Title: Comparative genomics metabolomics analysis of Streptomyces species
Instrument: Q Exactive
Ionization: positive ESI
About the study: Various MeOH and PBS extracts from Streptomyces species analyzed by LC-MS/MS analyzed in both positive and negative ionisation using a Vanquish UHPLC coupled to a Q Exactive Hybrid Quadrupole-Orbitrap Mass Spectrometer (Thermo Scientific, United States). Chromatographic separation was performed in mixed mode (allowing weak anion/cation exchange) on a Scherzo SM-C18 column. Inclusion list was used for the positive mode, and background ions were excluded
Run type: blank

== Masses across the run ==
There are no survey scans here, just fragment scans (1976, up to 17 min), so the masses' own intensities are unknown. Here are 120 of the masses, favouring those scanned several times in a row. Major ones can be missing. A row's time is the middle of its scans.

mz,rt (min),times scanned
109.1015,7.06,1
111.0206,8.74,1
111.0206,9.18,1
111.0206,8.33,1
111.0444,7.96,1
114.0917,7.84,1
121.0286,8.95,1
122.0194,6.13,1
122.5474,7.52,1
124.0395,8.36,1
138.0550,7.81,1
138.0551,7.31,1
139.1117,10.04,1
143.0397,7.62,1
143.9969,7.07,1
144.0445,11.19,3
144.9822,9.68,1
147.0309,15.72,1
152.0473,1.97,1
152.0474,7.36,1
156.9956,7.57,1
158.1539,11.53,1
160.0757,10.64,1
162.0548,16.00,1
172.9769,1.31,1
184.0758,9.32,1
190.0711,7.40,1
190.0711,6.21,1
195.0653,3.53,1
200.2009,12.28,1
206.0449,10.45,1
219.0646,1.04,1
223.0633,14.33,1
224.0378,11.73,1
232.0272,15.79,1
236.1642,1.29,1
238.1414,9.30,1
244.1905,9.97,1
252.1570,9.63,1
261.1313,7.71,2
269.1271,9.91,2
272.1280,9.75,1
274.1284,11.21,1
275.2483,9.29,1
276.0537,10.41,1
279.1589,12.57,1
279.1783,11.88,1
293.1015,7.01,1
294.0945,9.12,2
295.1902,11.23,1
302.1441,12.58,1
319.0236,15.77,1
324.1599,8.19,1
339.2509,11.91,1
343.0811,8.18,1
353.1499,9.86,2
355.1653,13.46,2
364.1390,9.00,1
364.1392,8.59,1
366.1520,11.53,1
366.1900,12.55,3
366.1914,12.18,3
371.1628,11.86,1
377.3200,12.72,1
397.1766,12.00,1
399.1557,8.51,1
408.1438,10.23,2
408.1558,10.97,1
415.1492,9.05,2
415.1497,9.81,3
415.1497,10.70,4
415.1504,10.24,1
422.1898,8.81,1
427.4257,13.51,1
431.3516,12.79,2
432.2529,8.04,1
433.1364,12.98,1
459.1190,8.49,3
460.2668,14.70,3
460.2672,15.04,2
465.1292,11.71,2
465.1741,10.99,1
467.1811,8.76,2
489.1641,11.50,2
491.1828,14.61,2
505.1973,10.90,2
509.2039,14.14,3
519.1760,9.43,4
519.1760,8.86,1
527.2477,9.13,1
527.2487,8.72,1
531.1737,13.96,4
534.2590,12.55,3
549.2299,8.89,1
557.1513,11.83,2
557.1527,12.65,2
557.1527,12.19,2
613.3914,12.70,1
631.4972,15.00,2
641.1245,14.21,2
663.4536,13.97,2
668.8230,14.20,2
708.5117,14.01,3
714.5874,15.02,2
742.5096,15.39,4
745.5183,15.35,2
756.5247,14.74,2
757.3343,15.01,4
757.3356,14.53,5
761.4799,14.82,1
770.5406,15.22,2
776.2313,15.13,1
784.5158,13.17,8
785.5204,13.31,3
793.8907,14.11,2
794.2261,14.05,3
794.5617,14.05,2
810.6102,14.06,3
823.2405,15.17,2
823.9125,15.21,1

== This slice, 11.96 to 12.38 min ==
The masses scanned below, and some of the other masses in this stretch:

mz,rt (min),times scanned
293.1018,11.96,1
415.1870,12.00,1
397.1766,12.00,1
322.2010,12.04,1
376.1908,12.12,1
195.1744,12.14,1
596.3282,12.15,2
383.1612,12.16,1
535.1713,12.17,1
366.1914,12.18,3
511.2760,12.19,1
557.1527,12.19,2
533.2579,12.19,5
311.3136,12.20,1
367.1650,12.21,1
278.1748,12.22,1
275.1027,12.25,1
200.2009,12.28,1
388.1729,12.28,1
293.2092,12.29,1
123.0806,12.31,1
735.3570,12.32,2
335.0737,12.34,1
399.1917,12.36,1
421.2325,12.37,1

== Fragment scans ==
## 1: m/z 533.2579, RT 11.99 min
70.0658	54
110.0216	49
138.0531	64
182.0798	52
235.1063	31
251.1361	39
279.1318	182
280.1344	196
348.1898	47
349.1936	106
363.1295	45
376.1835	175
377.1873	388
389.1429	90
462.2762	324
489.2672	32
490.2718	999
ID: Ion formula probably C24H38N4NaO8+. Another ion of the same compound would help confirm this. Some main peaks are unassigned, so the spectrum may be mixed.

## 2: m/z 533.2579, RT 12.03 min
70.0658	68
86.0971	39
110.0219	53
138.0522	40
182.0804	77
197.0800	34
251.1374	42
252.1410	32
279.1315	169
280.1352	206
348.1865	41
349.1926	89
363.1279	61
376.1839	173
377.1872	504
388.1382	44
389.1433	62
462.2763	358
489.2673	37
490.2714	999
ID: Ion formula probably C24H38N4NaO8+. Another ion of the same compound would help confirm this. Some main peaks are unassigned, so the spectrum may be mixed.

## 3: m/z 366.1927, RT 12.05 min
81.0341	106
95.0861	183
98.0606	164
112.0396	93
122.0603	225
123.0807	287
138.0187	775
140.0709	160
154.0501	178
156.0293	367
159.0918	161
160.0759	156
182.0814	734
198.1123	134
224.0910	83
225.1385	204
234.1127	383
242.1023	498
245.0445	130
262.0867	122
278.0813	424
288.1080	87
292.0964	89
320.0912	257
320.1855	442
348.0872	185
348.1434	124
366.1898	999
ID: Low-mass fragments fit 159.0918 C10H11N2+, 154.0501 C7H8NO3+, 140.0709 C7H10NO2+, 123.0807 C8H11O+, 122.0603 C7H8NO+, 112.0396 C5H6NO2+, 98.0606 C5H8NO+, 95.0861 C7H11+, 81.0341 C5H5O+.

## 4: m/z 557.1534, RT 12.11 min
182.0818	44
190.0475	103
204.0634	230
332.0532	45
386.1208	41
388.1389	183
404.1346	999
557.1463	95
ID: Ranked ion formulas (unconfirmed): C28H26N2NaO9+, score 0.12.

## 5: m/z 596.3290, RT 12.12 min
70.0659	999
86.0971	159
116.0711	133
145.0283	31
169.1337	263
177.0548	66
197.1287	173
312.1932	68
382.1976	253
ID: Likely formula C28H45N5O9 ([M+H]+, ion C28H46N5O9+). (p = 0.99). Likely class: Polypeptides.
Peaks:
  m/z 70.0659 C4H8N+
  m/z 86.0971 C5H12N+
  m/z 116.0711 C5H10NO2+
  m/z 169.1337 C9H17N2O+
  m/z 177.0548 C10H9O3+
  m/z 197.1287 C10H17N2O2+
  m/z 312.1932 C15H26N3O4+
  m/z 382.1976 C18H28N3O6+

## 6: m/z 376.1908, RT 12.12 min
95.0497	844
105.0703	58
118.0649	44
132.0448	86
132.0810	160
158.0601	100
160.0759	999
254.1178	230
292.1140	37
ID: Formula only (level 4): ion C24H26NO3+; adduct uncertain.
Peaks:
  m/z 95.0497 C6H7O+
  m/z 105.0703 C8H9+
  m/z 118.0649 C8H8N+
  m/z 132.0448 C8H6NO+
  m/z 132.0810 C9H10N+
  m/z 158.0601 C10H8NO+
  m/z 160.0759 C10H10NO+
  m/z 254.1178 C16H16NO2+ loss of C8H10O

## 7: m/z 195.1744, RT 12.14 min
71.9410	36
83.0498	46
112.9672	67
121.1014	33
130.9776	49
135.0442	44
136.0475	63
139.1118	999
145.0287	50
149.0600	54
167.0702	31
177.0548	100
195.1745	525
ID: Likely formula C13H22O ([M+H]+, ion C13H23O+). (p = 0.83).
Peaks:
  m/z 83.0498 C5H7O+ loss of C8H16
  m/z 139.1118 C9H15O+ loss of C4H8
  m/z 195.1745 precursor

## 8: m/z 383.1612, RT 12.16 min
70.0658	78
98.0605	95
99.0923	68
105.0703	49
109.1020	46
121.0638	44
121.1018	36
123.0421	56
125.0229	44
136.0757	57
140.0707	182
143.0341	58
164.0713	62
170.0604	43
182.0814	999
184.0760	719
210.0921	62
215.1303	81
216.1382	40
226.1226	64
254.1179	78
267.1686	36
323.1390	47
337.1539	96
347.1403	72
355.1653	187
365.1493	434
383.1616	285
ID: Low-mass fragments fit 140.0707 C7H10NO2+, 136.0757 C8H10NO+, 99.0923 C5H11N2+, 98.0605 C5H8NO+, 70.0658 C4H8N+.

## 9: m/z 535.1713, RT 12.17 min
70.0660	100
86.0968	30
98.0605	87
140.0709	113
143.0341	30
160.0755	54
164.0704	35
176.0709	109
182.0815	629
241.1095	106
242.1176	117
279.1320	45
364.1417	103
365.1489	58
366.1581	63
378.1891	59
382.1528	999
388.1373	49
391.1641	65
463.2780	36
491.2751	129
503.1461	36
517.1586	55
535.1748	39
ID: Low-mass fragments fit 140.0709 C7H10NO2+, 98.0605 C5H8NO+.

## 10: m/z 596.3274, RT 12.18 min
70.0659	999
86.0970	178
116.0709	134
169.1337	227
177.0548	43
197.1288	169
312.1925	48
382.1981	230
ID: Likely formula C28H45N5O9 ([M+H]+, ion C28H46N5O9+). (p = 0.99). Likely class: Polypeptides.
Peaks:
  m/z 70.0659 C4H8N+
  m/z 86.0970 C5H12N+
  m/z 116.0709 C5H10NO2+
  m/z 169.1337 C9H17N2O+
  m/z 177.0548 C10H9O3+
  m/z 197.1288 C10H17N2O2+
  m/z 312.1925 C15H26N3O4+
  m/z 382.1981 C18H28N3O6+

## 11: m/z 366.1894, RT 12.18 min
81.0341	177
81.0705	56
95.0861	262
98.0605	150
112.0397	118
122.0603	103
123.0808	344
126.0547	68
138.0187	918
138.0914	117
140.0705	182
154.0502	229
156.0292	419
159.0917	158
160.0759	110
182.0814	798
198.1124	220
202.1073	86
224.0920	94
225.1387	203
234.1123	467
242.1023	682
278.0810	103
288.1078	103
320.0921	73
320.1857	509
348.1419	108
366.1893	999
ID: Mass differences fit CH2O2 to 320.1857. Low-mass fragments fit 159.0917 C10H11N2+, 154.0502 C7H8NO3+, 140.0705 C7H10NO2+, 138.0914 C8H12NO+, 123.0808 C8H11O+, 122.0603 C7H8NO+, 112.0397 C5H6NO2+, 98.0605 C5H8NO+, 95.0861 C7H11+, 81.0705 C6H9+, 81.0341 C5H5O+.

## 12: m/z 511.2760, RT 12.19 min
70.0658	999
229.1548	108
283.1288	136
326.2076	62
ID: Likely formula C24H38N4O8 ([M+H]+, ion C24H39N4O8+). (p = 0.93).
Peaks:
  m/z 70.0658 C4H8N+
  m/z 229.1548 C11H21N2O3+
  m/z 283.1288 C13H19N2O5+
  m/z 326.2076 C16H28N3O4+ loss of C8H11NO4

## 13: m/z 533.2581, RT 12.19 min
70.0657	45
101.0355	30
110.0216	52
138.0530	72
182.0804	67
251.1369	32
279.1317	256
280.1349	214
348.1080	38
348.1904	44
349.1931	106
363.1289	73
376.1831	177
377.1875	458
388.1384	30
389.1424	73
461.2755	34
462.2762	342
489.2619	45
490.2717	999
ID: Ion formula C24H38N4NaO8+; adduct and structure open. Another ion of the same compound would help confirm this. Some main peaks are unassigned, so the spectrum may be mixed.

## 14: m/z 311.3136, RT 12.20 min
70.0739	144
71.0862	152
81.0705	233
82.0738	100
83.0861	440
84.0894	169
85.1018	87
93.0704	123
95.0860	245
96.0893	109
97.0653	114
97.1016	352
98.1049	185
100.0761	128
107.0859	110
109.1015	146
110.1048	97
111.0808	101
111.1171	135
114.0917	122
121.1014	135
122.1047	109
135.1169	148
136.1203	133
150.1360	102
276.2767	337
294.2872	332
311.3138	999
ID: Mass differences fit NH3 to 294.2872, H2O + NH3 to 276.2767. Low-mass fragments fit 111.1171 C8H15+, 111.0808 C7H11O+, 109.1015 C8H13+, 107.0859 C8H11+, 100.0761 C5H10NO+, 97.1016 C7H13+, 97.0653 C6H9O+, 95.0860 C7H11+, 93.0704 C7H9+, 85.1018 C6H13+, 83.0861 C6H11+, 81.0705 C6H9+, 71.0862 C5H11+.

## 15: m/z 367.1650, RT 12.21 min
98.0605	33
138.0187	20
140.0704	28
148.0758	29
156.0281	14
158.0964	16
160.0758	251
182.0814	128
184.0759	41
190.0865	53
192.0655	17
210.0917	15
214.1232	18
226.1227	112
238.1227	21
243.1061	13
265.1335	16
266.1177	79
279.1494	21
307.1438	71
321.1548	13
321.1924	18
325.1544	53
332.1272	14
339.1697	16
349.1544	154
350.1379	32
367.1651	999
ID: Ion formula C21H23N2O4+; adduct and structure open. Possibly formed in the source. (p = 1.00).
Peaks:
  m/z 98.0605 C5H8NO+
  m/z 138.0187 C6H4NO3+
  m/z 140.0704 C7H10NO2+
  m/z 148.0758 C9H10NO+
  m/z 158.0964 C11H12N+
  m/z 160.0758 C10H10NO+
  m/z 182.0814 C9H12NO3+ loss of C12H11NO
  m/z 184.0759 C12H10NO+ loss of C9H13NO3
  m/z 190.0865 C11H12NO2+ loss of C10H11NO2
  m/z 192.0655 C10H10NO3+ loss of C11H13NO
  m/z 210.0917 C14H12NO+ loss of C7H11NO3
  m/z 214.1232 C14H16NO+ loss of C7H7NO3
  m/z 226.1227 C15H16NO+ loss of C6H7NO3
  m/z 238.1227 C16H16NO+ loss of C5H7NO3
  m/z 265.1335 C17H17N2O+ loss of C4H6O3
  m/z 266.1177 C17H16NO2+ loss of C4H7NO2
  m/z 279.1494 C18H19N2O+ loss of C3H4O3
  m/z 349.1544 C21H21N2O3+ loss of H2O
  m/z 367.1651 precursor

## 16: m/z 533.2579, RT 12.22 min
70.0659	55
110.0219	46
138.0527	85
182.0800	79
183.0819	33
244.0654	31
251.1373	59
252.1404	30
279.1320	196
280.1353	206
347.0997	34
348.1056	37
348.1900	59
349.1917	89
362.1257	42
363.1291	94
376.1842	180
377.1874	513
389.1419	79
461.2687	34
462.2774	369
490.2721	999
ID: Ion formula C24H38N4NaO8+; adduct and structure open. Another ion of the same compound would help confirm this. Some main peaks are unassigned, so the spectrum may be mixed.

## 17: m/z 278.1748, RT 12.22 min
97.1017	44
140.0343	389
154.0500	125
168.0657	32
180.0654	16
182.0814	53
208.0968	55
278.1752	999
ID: Level 2: 2-hydroxy-6,6a,8,10-tetramethyl-6,7,8,9,10,10a-hexahydroisochromeno[4,3-c]pyridin-1-one | C16H23NO3 | [M+H]+ | CC1CC(C)C2c3c(ccn(O)c3=O)OC(C)C2(C)C1. Class: Benzopyrans.
Peaks:
  m/z 140.0343 C6H6NO3+ loss of C10H18
  m/z 154.0500 C7H8NO3+ loss of C9H16
  m/z 168.0657 C8H10NO3+ loss of C8H14
  m/z 180.0654 C9H10NO3+ loss of C7H14
  m/z 182.0814 C9H12NO3+ loss of C7H12
  m/z 208.0968 C11H14NO3+ loss of C5H10
  m/z 278.1752 precursor

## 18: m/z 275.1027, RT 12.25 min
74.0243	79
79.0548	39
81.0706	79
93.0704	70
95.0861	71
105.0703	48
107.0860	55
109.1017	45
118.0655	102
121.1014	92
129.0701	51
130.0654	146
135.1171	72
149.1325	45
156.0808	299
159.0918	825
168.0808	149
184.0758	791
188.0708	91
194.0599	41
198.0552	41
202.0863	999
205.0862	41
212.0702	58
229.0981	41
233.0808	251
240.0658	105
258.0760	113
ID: C14H15N2O4+ fits the precursor's mass; [M+H]+ of C14H14N2O4. Structure not assigned.
Peaks:
  m/z 74.0243 C2H4NO2+
  m/z 81.0706 C6H9+ loss of C8H6N2O4
  m/z 93.0704 C7H9+ loss of C7H6N2O4
  m/z 95.0861 C7H11+ loss of C7H4N2O4
  m/z 105.0703 C8H9+ loss of C6H6N2O4
  m/z 107.0860 C8H11+ loss of C6H4N2O4
  m/z 118.0655 C8H8N+ loss of C6H7NO4
  m/z 129.0701 C10H9+ loss of C4H6N2O4
  m/z 130.0654 C9H8N+ loss of C5H7NO4
  m/z 156.0808 C11H10N+ loss of C3H5NO4
  m/z 159.0918 C10H11N2+ loss of C4H4O4
  m/z 168.0808 C12H10N+ loss of C2H5NO4
  m/z 184.0758 C12H10NO+ loss of C2H5NO3
  m/z 188.0708 C11H10NO2+ loss of C3H5NO2
  m/z 194.0599 C13H8NO+
  m/z 198.0552 C12H8NO2+ loss of C2H7NO2
  m/z 202.0863 C12H12NO2+ loss of C2H3NO2
  m/z 205.0862 C12H13O3+ loss of C2H2N2O
  m/z 212.0702 C13H10NO2+ loss of CH5NO2
  m/z 229.0981 C13H13N2O2+ loss of CH2O2
  m/z 233.0808 C13H13O4+ loss of CH2N2
  m/z 240.0658 C14H10NO3+ loss of H2O + NH3
  m/z 258.0760 C14H12NO4+ loss of NH3

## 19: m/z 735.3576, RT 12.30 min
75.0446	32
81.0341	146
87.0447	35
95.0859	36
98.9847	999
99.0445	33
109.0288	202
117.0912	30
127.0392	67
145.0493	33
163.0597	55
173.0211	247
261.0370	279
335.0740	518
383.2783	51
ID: Ion formula probably C31H60O17P+. (p = 0.81). Likely class: Glycerophospholipids.
Peaks:
  m/z 81.0341 C5H5O+
  m/z 98.9847 H4O4P+
  m/z 109.0288 C6H5O2+
  m/z 127.0392 C6H7O3+
  m/z 163.0597 C6H11O5+
  m/z 173.0211 C3H10O6P+
  m/z 261.0370 C6H14O9P+
  m/z 335.0740 C9H20O11P+

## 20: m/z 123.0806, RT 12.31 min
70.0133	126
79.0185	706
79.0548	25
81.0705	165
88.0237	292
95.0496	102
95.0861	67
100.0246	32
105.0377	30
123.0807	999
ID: Likely formula C8H10O ([M+H]+, ion C8H11O+). (p = 0.99).
Chance of each structure for C8H10O [M+H]+:
  0.07 4-Ethylphenol, CCc1ccc(O)cc1
  0.05 1-Phenylethanol, CC(O)c1ccccc1
  0.04 2-Methylbenzyl alcohol, Cc1ccccc1CO
  0.03 2,6-Xylenol, Cc1cccc(C)c1O
  0.81 other
Peaks:
  m/z 79.0185 C5H3O+ loss of C3H8
  m/z 81.0705 C6H9+ loss of C2H2O
  m/z 95.0496 C6H7O+ loss of C2H4
  m/z 95.0861 C7H11+ loss of CO
  m/z 123.0807 precursor

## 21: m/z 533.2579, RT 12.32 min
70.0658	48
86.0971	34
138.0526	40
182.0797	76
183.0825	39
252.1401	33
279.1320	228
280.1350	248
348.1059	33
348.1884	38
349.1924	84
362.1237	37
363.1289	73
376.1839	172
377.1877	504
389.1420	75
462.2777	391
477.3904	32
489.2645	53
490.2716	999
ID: Ion formula probably C24H38N4NaO8+. Another ion of the same compound would help confirm this. Some main peaks are unassigned, so the spectrum may be mixed.

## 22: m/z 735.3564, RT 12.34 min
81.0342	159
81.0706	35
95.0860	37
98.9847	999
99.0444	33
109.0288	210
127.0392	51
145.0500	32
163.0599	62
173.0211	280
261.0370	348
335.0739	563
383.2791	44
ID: Ion formula probably C31H60O17P+. (p = 0.81). Likely class: Glycerophospholipids.
Peaks:
  m/z 81.0342 C5H5O+
  m/z 98.9847 H4O4P+
  m/z 109.0288 C6H5O2+
  m/z 127.0392 C6H7O3+
  m/z 163.0599 C6H11O5+
  m/z 173.0211 C3H10O6P+
  m/z 261.0370 C6H14O9P+
  m/z 335.0739 C9H20O11P+
  m/z 383.2791 C22H39O5+

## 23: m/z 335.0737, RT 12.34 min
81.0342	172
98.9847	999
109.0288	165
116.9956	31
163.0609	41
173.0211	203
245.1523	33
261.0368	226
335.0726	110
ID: Likely formula C9H19O11P ([M+H]+, ion C9H20O11P+). (p = 0.99). Likely class: Glycerophospholipids.
Chance of each structure for C9H19O11P [M+H]+:
  0.38 Glycerylphosphoinositol, O=P(O)(OCC(O)CO)OC1C(O)C(O)C(O)C(O)C1O
  0.04 O=P(O)(OCC(O)CO)OC1OC(CO)C(O)C(O)C1O
  0.03 O=P(O)(OC(CO)CO)OC1C(O)C(O)C(O)C(O)C1O (in silico)
  0.55 other
Peaks:
  m/z 81.0342 C5H5O+
  m/z 98.9847 H4O4P+
  m/z 109.0288 C6H5O2+
  m/z 163.0609 C6H11O5+ loss of C3H9O6P
  m/z 173.0211 C3H10O6P+ loss of C6H10O5
  m/z 261.0368 C6H14O9P+ loss of C3H6O2
  m/z 335.0726 precursor

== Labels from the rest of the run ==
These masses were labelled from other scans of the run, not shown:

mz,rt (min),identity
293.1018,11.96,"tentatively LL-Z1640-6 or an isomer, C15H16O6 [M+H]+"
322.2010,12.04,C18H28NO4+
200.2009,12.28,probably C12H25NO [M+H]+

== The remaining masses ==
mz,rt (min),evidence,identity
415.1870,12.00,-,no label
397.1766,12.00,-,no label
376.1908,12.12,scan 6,C24H26NO3+
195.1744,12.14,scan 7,probably C13H22O [M+H]+
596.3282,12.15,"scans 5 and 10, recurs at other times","probably C28H45N5O9 [M+H]+ (perhaps background, or a peak's tail)"
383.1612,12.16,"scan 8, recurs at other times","no label (perhaps background, or a peak's tail)"
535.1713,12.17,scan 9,no label
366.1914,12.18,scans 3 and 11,no label
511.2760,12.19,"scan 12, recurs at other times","probably C24H38N4O8 [M+H]+ (perhaps background, or a peak's tail)"
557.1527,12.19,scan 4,no label
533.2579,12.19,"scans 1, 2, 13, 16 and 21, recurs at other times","tentatively C24H38N4NaO8+ (the spectrum may be mixed) (perhaps background, or a peak's tail)"
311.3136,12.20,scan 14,no label
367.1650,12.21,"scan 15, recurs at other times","C21H23N2O4+ (perhaps background, or a peak's tail)"
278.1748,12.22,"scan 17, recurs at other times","putatively 2-hydroxy-6,6a,8,10-tetramethyl-6,7,8,9,10,10a-hexahydroisochromeno[4,3-c]pyridin-1-one, C16H23NO3 [M+H]+ (perhaps background, or a peak's tail)"
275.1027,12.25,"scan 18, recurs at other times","probably C14H14N2O4 [M+H]+ (perhaps background, or a peak's tail)"
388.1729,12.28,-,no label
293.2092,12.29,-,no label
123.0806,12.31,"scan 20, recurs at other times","probably C8H10O [M+H]+ (perhaps background, or a peak's tail)"
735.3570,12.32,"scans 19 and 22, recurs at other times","tentatively C31H60O17P+ (perhaps background, or a peak's tail)"
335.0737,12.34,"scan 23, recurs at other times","probably C9H19O11P [M+H]+ (perhaps background, or a peak's tail)"
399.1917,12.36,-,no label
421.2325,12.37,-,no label